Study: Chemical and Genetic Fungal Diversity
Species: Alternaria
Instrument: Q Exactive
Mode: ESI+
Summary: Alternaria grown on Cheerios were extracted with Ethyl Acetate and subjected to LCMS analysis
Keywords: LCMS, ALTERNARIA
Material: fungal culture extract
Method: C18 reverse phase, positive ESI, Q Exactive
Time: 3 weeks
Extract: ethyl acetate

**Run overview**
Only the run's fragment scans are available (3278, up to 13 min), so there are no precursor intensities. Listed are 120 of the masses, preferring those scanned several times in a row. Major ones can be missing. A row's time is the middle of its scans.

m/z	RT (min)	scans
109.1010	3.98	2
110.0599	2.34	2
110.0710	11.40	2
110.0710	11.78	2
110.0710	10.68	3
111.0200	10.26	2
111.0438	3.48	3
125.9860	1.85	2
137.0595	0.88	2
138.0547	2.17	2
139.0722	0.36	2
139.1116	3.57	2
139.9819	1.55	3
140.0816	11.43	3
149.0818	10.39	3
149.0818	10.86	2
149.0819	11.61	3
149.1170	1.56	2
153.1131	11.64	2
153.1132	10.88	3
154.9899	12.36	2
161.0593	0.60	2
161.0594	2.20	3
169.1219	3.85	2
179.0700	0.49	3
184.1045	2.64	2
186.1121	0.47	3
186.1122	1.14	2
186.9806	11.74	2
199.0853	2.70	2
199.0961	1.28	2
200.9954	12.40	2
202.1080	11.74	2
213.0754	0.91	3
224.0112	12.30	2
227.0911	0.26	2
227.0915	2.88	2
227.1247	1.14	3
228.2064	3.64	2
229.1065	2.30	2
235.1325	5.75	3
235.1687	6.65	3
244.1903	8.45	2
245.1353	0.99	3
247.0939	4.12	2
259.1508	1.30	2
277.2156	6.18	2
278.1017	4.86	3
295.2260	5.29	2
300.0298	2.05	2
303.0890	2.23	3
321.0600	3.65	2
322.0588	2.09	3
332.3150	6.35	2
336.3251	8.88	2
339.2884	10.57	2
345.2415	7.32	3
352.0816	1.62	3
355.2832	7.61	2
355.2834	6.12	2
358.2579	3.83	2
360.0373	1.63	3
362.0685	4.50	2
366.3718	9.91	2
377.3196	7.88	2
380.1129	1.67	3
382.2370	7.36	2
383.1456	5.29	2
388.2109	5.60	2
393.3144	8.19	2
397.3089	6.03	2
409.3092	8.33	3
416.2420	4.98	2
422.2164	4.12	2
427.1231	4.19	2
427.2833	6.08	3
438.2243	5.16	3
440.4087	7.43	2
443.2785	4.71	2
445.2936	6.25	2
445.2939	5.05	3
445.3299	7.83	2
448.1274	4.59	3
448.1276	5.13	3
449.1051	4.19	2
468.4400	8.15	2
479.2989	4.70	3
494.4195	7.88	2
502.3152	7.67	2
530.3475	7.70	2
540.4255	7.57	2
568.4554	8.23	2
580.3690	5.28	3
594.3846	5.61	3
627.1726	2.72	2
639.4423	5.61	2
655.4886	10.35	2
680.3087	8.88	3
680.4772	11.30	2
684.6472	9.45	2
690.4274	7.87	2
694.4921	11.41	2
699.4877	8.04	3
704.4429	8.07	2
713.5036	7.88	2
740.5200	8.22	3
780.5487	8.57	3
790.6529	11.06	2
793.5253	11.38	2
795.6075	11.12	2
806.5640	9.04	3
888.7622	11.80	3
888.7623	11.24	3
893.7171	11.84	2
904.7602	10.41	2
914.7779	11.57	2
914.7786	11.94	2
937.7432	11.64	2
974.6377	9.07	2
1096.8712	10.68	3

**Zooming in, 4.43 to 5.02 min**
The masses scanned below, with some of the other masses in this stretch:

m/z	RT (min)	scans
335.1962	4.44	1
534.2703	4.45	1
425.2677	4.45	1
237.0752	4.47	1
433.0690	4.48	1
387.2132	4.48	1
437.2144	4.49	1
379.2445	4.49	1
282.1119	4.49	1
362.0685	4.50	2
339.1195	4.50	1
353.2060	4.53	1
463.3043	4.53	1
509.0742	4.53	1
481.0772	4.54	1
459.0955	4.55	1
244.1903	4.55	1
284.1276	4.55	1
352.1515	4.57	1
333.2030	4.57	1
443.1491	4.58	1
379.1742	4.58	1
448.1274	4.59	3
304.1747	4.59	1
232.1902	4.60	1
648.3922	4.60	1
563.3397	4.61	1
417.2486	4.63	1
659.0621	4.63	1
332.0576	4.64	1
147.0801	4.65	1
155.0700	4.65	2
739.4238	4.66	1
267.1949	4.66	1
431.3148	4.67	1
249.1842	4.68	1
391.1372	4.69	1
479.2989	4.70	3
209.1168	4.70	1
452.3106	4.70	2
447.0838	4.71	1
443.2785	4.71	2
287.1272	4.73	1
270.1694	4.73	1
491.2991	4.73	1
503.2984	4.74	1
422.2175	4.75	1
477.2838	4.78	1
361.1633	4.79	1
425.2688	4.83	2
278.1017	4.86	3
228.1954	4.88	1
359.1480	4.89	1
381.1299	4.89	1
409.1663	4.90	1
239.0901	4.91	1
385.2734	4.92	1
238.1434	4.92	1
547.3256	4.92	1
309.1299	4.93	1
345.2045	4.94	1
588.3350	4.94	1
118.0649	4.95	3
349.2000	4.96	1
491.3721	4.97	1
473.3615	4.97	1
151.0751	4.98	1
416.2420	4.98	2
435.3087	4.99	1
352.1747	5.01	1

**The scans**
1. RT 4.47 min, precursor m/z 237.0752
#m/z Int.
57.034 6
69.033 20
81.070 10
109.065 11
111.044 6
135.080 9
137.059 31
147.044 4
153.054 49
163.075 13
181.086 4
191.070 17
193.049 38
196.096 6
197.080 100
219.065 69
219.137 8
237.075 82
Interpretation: [M+H]+ of C12H12O5; a weak lead is Radicinin, CC=Cc1cc2c(c(=O)o1)C(=O)C(O)C(C)O2 or something close to it. (p = 0.50).
Assigned peaks: 57.034 = C3H5O+; 69.033 = C4H5O+; 81.070 = C6H9+; 109.065 = C7H9O+; 111.044 = C6H7O2+; 135.080 = C9H11O+; 137.059 = C8H9O2+; 147.044 = C9H7O2+ (C3H6O3 lost); 153.054 = C8H9O3+ (C4H4O2 lost); 163.075 = C10H11O2+ (C2H2O3 lost); 181.086 = C10H13O3+ (C2O2 lost); 191.070 = C11H11O3+ (CH2O2 lost); 193.049 = C10H9O4+ (C2H4O lost); 219.065 = C12H11O4+ (H2O lost); 237.075 = precursor
Possible structures for C12H12O5 [M+H]+ (probability): Radicinin, CC=Cc1cc2c(c(=O)o1)C(=O)C(O)C(C)O2, p=0.46; CC=Cc1cc2c(c(=O)o1)C(=O)C(O)(CC)O2, p=0.12; something else, p=0.42

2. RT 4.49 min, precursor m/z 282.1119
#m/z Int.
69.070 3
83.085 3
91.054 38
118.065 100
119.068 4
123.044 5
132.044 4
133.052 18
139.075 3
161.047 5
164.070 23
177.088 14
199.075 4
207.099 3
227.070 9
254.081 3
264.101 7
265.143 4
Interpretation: Ion formula C17H16NO3+; adduct and structure open. (p = 0.99).
Assigned peaks: 91.054 = C7H7+; 118.065 = C8H8N+; 123.044 = C7H7O2+; 133.052 = C8H7NO+•; 164.070 = C9H10NO2+; 199.075 = C13H11O2+ (C4H5NO lost); 227.070 = C14H11O3+ (C3H5N lost); 264.101 = C17H14NO2+ (H2O lost)

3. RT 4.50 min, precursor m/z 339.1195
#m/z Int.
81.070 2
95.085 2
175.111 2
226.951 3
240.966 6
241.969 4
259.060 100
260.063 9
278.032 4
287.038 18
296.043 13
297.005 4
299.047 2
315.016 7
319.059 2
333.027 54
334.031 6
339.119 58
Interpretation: Tentative composition C18H20NaO5+. Another ion of the same compound would help confirm this. (p = 0.67).
Assigned peaks: 259.060 = C14H11O5+ (C4H9Na lost); 339.119 = precursor

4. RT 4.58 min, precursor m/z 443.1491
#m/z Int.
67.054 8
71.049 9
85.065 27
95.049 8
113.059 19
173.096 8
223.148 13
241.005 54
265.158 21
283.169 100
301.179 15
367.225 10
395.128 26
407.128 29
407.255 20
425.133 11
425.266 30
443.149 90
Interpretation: Tentative composition C21H29Cl2N2O4+. (p = 0.59).
Assigned peaks: 67.054 = C5H7+; 71.049 = C4H7O+; 85.065 = C5H9O+; 95.049 = C6H7O+; 113.059 = C6H9O2+; 173.096 = C12H13O+; 223.148 = C17H19+; 265.158 = C19H21O+; 283.169 = C19H23O2+; 301.179 = C19H25O3+; 395.128 = C20H25Cl2N2O2+ (CH4O2 lost); 407.128 = C21H25Cl2N2O2+ (2 H2O lost); 443.149 = precursor

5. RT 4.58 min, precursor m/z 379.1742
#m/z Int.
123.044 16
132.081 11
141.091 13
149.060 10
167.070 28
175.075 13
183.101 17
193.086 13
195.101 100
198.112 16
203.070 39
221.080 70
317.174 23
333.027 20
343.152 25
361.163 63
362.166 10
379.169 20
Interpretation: Likely formula C20H26O7 ([M+H]+, ion C20H27O7+). (p = 0.98).
Assigned peaks: 123.044 = C7H7O2+; 141.091 = C8H13O2+; 149.060 = C9H9O2+; 167.070 = C9H11O3+; 175.075 = C11H11O2+; 183.101 = C10H15O3+; 193.086 = C11H13O3+; 195.101 = C11H15O3+; 203.070 = C12H11O3+; 221.080 = C12H13O4+; 317.174 = C19H25O4+ (CH2O3 lost); 343.152 = C20H23O5+ (2 H2O lost); 361.163 = C20H25O6+ (H2O lost)

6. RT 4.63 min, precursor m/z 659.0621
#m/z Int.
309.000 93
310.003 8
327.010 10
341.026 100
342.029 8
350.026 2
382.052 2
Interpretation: Ion formula C30H20NaO16+; adduct and structure open. (p = 0.95).
Assigned peaks: 327.010 = C14H8NaO8+; 341.026 = C15H10NaO8+

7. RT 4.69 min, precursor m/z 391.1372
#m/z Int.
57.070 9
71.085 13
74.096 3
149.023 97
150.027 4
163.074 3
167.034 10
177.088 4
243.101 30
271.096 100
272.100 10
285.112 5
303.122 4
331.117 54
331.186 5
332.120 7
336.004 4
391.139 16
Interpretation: Ion formula C20H23O8+; adduct and structure open. This scan alone may not settle the call. (p = 0.93).
Assigned peaks: 57.070 = C4H9+; 71.085 = C5H11+; 149.023 = C8H5O3+; 167.034 = C8H7O4+; 243.101 = C15H15O3+; 271.096 = C16H15O4+; 285.112 = C17H17O4+; 331.117 = C18H19O6+ (C2H4O2 lost); 391.139 = precursor

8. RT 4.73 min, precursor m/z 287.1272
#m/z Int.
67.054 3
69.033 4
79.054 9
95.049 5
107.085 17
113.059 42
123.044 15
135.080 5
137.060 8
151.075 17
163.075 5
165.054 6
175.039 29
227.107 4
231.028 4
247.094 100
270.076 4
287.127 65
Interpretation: Ion formula C17H19O4+; adduct and structure open. (p = 0.99).
Assigned peaks: 69.033 = C4H5O+; 79.054 = C6H7+; 95.049 = C6H7O+; 107.085 = C8H11+; 113.059 = C6H9O2+; 123.044 = C7H7O2+; 135.080 = C9H11O+; 137.060 = C8H9O2+; 151.075 = C9H11O2+; 163.075 = C10H11O2+; 165.054 = C9H9O3+; 175.039 = C10H7O3+; 287.127 = precursor

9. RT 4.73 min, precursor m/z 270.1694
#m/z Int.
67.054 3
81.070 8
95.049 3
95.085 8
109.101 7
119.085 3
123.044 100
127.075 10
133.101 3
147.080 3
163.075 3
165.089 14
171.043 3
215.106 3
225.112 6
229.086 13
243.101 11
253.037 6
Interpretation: Likely formula C14H20O4 ([M+NH4]+, ion C14H24NO4+). (p = 0.87).
Assigned peaks: 81.070 = C6H9+; 95.085 = C7H11+; 109.101 = C8H13+; 123.044 = C7H7O2+; 127.075 = C7H11O2+; 225.112 = C12H17O4+ (C2H7N lost)
Possible structures for C14H20O4 [M+NH4]+ (probability): 1-(3,4-dihydroxyphenyl)-5-hydroxyoctan-3-one, CCCC(O)CC(=O)CCc1ccc(O)c(O)c1, p=0.38; something else, p=0.62

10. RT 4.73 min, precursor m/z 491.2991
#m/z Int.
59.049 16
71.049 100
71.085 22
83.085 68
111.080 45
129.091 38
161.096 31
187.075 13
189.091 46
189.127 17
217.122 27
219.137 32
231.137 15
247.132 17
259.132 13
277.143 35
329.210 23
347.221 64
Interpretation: Tentative composition C28H43O7+. (p = 0.81).
Assigned peaks: 59.049 = C3H7O+; 71.049 = C4H7O+; 71.085 = C5H11+; 83.085 = C6H11+; 111.080 = C7H11O+; 129.091 = C7H13O2+; 161.096 = C11H13O+; 187.075 = C12H11O2+; 189.091 = C12H13O2+; 189.127 = C13H17O+; 217.122 = C14H17O2+; 219.137 = C14H19O2+; 231.137 = C15H19O2+; 247.132 = C15H19O3+; 259.132 = C16H19O3+; 277.143 = C16H21O4+; 329.210 = C21H29O3+; 347.221 = C21H31O4+

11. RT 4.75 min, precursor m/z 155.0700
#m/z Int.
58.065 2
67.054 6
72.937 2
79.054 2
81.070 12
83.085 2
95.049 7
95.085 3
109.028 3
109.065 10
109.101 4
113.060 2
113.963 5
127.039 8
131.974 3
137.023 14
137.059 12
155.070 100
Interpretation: Likely formula C8H10O3 ([M+H]+, ion C8H11O3+). (p = 0.75).
Assigned peaks: 67.054 = C5H7+ (C3H4O3 lost); 79.054 = C6H7+ (C2H4O3 lost); 81.070 = C6H9+ (C2H2O3 lost); 83.085 = C6H11+ (C2O3 lost); 95.049 = C6H7O+ (C2H4O2 lost); 109.028 = C6H5O2+ (C2H6O lost); 109.065 = C7H9O+ (CH2O2 lost); 113.060 = C6H9O2+ (C2H2O lost); 127.039 = C6H7O3+ (C2H4 lost); 137.059 = C8H9O2+ (H2O lost); 155.070 = precursor

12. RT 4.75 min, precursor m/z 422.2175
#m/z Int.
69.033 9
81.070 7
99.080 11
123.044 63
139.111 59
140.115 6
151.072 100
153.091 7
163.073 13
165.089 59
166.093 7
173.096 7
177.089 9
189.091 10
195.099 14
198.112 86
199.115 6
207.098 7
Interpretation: Small ions: 139.111 C9H15O+, 123.044 C7H7O2+, 99.080 C6H11O+, 81.070 C6H9+, 69.033 C4H5O+. No formula scored well. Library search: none.

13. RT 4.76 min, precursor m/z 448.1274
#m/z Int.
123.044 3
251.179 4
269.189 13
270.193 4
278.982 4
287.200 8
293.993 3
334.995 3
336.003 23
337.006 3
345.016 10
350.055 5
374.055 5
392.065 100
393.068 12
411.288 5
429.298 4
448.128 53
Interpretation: Reads as metal adduct ion. (p = 0.50)

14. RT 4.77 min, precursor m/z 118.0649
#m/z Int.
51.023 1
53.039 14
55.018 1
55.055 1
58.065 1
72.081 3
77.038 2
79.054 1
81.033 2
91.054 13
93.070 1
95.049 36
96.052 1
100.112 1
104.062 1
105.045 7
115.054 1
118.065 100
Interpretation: Tentative composition C8H8N+.

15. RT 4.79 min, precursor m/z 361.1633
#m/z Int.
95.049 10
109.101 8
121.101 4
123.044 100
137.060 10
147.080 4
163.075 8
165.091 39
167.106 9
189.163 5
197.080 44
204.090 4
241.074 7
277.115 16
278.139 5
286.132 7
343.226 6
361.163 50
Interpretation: Likely formula C20H24O6 ([M+H]+, ion C20H25O6+). (p = 0.86).
Assigned peaks: 95.049 = C6H7O+; 109.101 = C8H13+; 121.101 = C9H13+; 123.044 = C7H7O2+; 137.060 = C8H9O2+; 147.080 = C10H11O+; 163.075 = C10H11O2+; 165.091 = C10H13O2+; 167.106 = C10H15O2+; 189.163 = C14H21+; 197.080 = C10H13O4+; 361.163 = precursor
Possible structures for C20H24O6 [M+H]+ (probability): CCCc1c(OCCCCc2cccc(O)c2O)ccc(C(=O)O)c1O, p=0.14; something else, p=0.86

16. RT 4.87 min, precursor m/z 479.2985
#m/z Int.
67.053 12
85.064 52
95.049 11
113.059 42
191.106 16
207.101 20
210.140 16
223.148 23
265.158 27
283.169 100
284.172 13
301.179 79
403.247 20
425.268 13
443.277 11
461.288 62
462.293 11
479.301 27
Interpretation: Likely formula C27H42O7 ([M+H]+, ion C27H43O7+). (p = 0.96). Class: Steroids and steroid derivatives.
Assigned peaks: 67.053 = C5H7+; 85.064 = C5H9O+; 95.049 = C6H7O+; 113.059 = C6H9O2+; 191.106 = C12H15O2+; 207.101 = C12H15O3+; 210.140 = C16H18+•; 223.148 = C17H19+; 301.179 = C19H25O3+; 403.247 = C24H35O5+ (C3H8O2 lost); 425.268 = C27H37O4+ (3 H2O lost); 443.277 = C27H39O5+ (2 H2O lost); 461.288 = C27H41O6+ (H2O lost); 479.301 = precursor

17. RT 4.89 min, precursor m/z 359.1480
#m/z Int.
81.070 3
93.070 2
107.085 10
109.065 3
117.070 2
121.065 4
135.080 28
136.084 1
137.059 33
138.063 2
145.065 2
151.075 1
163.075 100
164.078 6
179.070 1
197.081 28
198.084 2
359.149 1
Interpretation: Ion formula C20H23O6+; adduct and structure open. (p = 0.99).
Assigned peaks: 107.085 = C8H11+; 135.080 = C9H11O+; 137.059 = C8H9O2+; 163.075 = C10H11O2+; 197.081 = C10H13O4+; 359.149 = precursor

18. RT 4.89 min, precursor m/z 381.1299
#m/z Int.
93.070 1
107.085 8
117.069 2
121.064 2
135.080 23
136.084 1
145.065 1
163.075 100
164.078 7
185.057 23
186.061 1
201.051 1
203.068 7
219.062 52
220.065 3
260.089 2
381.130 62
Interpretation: Tentative composition C20H22NaO6+. (p = 0.68).
Assigned peaks: 107.085 = C8H11+; 135.080 = C9H11O+; 163.075 = C10H11O2+; 185.057 = C10H10NaO2+; 203.068 = C10H12NaO3+; 219.062 = C10H12NaO4+; 381.130 = precursor

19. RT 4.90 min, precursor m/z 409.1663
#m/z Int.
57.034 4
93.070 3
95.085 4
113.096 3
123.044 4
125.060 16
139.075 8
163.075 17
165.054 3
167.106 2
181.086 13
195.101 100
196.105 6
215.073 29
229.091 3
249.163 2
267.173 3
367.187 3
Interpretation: Small ions: 125.060 C7H9O2+. Tentative formulas, best first: C24H26ClN2O2+, score 0.36; C21H29O6S+, score 0.08. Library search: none.

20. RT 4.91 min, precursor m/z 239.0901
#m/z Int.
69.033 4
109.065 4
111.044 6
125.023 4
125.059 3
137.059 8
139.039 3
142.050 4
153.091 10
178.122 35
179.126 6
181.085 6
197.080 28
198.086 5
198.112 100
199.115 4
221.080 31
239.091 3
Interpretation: Likely formula C12H14O5 ([M+H]+, ion C12H15O5+). Much of the strong signal is not assigned to this ion.

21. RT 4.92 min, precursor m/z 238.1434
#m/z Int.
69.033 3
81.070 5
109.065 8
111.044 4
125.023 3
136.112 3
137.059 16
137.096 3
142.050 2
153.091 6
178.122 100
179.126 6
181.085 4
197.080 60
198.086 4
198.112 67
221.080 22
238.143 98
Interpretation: Tentative composition C13H20NO3+. (p = 0.62).
Assigned peaks: 81.070 = C6H9+; 109.065 = C7H9O+; 111.044 = C6H7O2+; 137.059 = C8H9O2+; 153.091 = C9H13O2+ (C4H7NO lost); 178.122 = C11H16NO+ (C2H4O2 lost); 198.112 = C10H16NO3+ (C3H4 lost); 238.143 = precursor

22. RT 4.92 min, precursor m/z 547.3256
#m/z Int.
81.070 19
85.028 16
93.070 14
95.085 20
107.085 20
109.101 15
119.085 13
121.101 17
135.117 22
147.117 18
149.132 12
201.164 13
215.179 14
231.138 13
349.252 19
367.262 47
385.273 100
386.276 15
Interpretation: Likely formula C31H46O8 ([M+H]+, ion C31H47O8+). (p = 0.85).
Assigned peaks: 81.070 = C6H9+; 85.028 = C4H5O2+; 93.070 = C7H9+; 95.085 = C7H11+; 107.085 = C8H11+; 109.101 = C8H13+; 119.085 = C9H11+; 121.101 = C9H13+; 135.117 = C10H15+; 147.117 = C11H15+; 149.132 = C11H17+; 201.164 = C15H21+; 215.179 = C16H23+; 231.138 = C15H19O2+; 349.252 = C25H33O+; 367.262 = C25H35O2+; 385.273 = C25H37O3+

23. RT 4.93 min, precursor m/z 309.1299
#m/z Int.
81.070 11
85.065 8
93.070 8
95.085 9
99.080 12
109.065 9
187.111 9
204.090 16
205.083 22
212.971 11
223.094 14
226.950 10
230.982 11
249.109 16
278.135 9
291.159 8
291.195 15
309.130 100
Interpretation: Ion formula C14H22NaO6+; adduct and structure open. (p = 0.92).
Assigned peaks: 81.070 = C6H9+; 85.065 = C5H9O+; 93.070 = C7H9+; 95.085 = C7H11+; 99.080 = C6H11O+; 109.065 = C7H9O+; 187.111 = C13H15O+; 205.083 = C10H14NaO3+; 223.094 = C10H16NaO4+ (C4H6O2 lost); 249.109 = C12H18NaO4+ (C2H4O2 lost); 309.130 = precursor
Possible structures for C14H22O6 [M+Na]+ (probability): (6-acetyloxy-3,6-dimethyl-2,7-dioxooctan-3-yl) acetate, CC(=O)OC(C)(CCC(C)(OC(C)=O)C(C)=O)C(C)=O, p=0.14; something else, p=0.86

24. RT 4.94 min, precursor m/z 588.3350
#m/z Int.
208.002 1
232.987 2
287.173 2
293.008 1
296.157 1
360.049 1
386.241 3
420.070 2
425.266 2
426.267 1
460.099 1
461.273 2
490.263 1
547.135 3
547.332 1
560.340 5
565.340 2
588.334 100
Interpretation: Likely formula C28H47N5O7 ([M+Na]+, ion C28H47N5NaO7+). This scan alone may not settle the call. (p = 0.91).
Assigned peaks: 287.173 = C15H24N2NaO2+; 296.157 = C12H23N3NaO4+; 386.241 = C20H33N3NaO3+; 426.267 = C18H37N5NaO5+; 461.273 = C22H38N4NaO5+; 547.332 = C26H46N5NaO6+•; 560.340 = C27H47N5NaO6+ (CO lost); 588.334 = precursor

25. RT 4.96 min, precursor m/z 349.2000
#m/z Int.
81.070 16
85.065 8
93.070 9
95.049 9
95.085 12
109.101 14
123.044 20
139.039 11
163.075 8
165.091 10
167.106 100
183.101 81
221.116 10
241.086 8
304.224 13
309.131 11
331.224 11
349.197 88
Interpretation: Small ions: 165.091 C10H13O2+, 139.039 C7H7O3+, 123.044 C7H7O2+, 109.101 C8H13+, 95.085 C7H11+, 95.049 C6H7O+, 93.070 C7H9+, 85.065 C5H9O+, 81.070 C6H9+. Tentative formulas, best first: C20H29O5+, score 0.45. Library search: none.

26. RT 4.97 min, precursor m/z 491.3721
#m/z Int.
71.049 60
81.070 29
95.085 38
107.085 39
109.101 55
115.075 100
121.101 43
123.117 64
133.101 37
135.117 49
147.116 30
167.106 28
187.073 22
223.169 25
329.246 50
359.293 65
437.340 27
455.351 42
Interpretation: Ion formula C30H51O5+; adduct and structure open. (p = 1.00).
Assigned peaks: 71.049 = C4H7O+; 81.070 = C6H9+; 95.085 = C7H11+; 107.085 = C8H11+; 109.101 = C8H13+; 115.075 = C6H11O2+; 121.101 = C9H13+; 123.117 = C9H15+; 133.101 = C10H13+; 135.117 = C10H15+; 147.116 = C11H15+; 167.106 = C10H15O2+; 223.169 = C14H23O2+; 329.246 = C22H33O2+; 359.293 = C24H39O2+; 437.340 = C30H45O2+ (3 H2O lost); 455.351 = C30H47O3+ (2 H2O lost)

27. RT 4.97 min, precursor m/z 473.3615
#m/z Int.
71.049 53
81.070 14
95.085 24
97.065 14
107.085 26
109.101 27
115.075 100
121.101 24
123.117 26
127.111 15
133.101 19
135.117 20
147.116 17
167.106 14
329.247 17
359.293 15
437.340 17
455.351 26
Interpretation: Ion formula C30H49O4+; adduct and structure open. (p = 1.00).
Assigned peaks: 71.049 = C4H7O+; 81.070 = C6H9+; 95.085 = C7H11+; 97.065 = C6H9O+; 107.085 = C8H11+; 109.101 = C8H13+; 115.075 = C6H11O2+; 121.101 = C9H13+; 123.117 = C9H15+; 127.111 = C8H15O+; 133.101 = C10H13+; 135.117 = C10H15+; 147.116 = C11H15+; 167.106 = C10H15O2+; 329.247 = C22H33O2+; 359.293 = C24H39O2+; 437.340 = C30H45O2+ (2 H2O lost); 455.351 = C30H47O3+ (H2O lost)

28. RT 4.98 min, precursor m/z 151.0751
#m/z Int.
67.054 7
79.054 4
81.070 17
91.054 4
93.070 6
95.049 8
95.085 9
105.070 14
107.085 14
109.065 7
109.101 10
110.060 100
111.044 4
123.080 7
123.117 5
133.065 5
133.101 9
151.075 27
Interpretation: Ion formula C9H11O2+; adduct and structure open. Much of the strong signal is not assigned to this ion.

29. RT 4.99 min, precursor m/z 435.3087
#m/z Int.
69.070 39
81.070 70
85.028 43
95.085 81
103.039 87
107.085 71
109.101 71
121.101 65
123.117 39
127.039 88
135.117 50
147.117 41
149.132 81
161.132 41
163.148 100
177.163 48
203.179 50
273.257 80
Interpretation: Ion formula C26H43O5+; adduct and structure open. (p = 0.95). Class: Prenol lipids.
Assigned peaks: 69.070 = C5H9+; 81.070 = C6H9+; 85.028 = C4H5O2+; 95.085 = C7H11+; 103.039 = C4H7O3+; 107.085 = C8H11+; 109.101 = C8H13+; 121.101 = C9H13+; 123.117 = C9H15+; 127.039 = C6H7O3+; 135.117 = C10H15+; 147.117 = C11H15+; 149.132 = C11H17+; 161.132 = C12H17+; 163.148 = C12H19+; 177.163 = C13H21+; 203.179 = C15H23+; 273.257 = C20H33+

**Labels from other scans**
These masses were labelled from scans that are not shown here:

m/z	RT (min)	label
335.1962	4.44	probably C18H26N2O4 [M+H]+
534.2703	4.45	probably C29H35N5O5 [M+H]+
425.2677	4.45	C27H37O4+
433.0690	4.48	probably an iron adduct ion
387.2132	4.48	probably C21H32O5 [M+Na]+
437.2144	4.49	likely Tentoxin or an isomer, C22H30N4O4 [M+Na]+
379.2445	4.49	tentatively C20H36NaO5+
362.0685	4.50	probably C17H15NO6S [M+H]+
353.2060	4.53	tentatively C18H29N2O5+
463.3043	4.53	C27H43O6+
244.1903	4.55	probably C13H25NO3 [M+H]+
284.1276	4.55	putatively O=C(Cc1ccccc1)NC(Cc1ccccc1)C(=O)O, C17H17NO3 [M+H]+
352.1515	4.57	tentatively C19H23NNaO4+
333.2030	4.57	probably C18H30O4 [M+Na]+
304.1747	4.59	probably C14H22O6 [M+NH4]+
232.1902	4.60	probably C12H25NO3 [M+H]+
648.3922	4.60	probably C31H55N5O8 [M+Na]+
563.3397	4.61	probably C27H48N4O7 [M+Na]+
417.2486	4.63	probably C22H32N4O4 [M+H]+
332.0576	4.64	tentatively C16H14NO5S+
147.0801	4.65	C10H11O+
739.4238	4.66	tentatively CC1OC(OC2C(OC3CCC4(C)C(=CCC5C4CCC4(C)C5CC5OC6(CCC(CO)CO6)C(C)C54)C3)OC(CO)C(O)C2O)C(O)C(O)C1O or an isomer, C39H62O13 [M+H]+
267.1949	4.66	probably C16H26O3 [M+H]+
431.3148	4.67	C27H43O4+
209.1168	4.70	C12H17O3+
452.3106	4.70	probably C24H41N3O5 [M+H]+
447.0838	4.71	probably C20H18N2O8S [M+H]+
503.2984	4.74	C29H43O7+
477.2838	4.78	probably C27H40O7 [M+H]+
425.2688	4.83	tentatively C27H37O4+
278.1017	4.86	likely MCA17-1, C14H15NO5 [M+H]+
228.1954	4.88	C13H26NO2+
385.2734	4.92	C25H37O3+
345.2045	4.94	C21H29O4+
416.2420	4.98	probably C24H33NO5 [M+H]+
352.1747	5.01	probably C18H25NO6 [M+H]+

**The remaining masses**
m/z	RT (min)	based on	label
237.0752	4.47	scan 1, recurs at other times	tentatively Radicinin or an isomer, C12H12O5 [M+H]+ (perhaps background, or a peak's tail)
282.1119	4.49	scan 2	C17H16NO3+
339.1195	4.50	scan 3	tentatively C18H20NaO5+
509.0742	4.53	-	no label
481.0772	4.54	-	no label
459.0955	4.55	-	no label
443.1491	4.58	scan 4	tentatively C21H29Cl2N2O4+
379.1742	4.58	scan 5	probably C20H26O7 [M+H]+
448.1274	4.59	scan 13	probably a metal adduct ion
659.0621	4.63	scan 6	C30H20NaO16+
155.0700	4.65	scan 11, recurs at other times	probably C8H10O3 [M+H]+ (perhaps background, or a peak's tail)
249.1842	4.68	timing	probably [M+H-H2O]+ of the molecule that gives 267.1949 (C16H26O3)
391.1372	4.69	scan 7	probably C20H23O8+
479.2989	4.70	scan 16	probably C27H42O7 [M+H]+
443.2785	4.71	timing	probably [M+H-2H2O]+ of the molecule that gives 479.2989 (C27H42O7)
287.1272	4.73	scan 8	C17H19O4+
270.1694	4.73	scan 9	probably C14H20O4 [M+NH4]+
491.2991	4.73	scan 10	tentatively C28H43O7+
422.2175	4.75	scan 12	no label
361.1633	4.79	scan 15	probably C20H24O6 [M+H]+
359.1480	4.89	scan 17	C20H23O6+
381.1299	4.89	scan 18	tentatively C20H22NaO6+
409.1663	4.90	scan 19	no label
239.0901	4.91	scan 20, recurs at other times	probably C12H14O5 [M+H]+ (the spectrum may be mixed) (perhaps background, or a peak's tail)
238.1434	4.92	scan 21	tentatively C13H20NO3+
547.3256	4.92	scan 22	probably C31H46O8 [M+H]+
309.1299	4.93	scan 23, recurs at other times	C14H22NaO6+ (perhaps background, or a peak's tail)
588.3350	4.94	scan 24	probably C28H47N5O7 [M+Na]+
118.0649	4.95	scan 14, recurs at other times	tentatively C8H8N+ (perhaps background, or a peak's tail)
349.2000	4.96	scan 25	no label
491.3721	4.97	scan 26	C30H51O5+
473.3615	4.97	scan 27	C30H49O4+
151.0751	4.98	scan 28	probably C9H11O2+ (the spectrum may be mixed)
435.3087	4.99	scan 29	C26H43O5+

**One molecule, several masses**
- At 4.66 min, 2 masses probably come from one molecule, C16H26O3: 267.1949 [M+H]+ and 249.1842 [M+H-H2O]+.
- At 4.70 min, 2 masses probably come from one molecule, C27H42O7: 479.2989 [M+H]+ and 443.2785 [M+H-2H2O]+.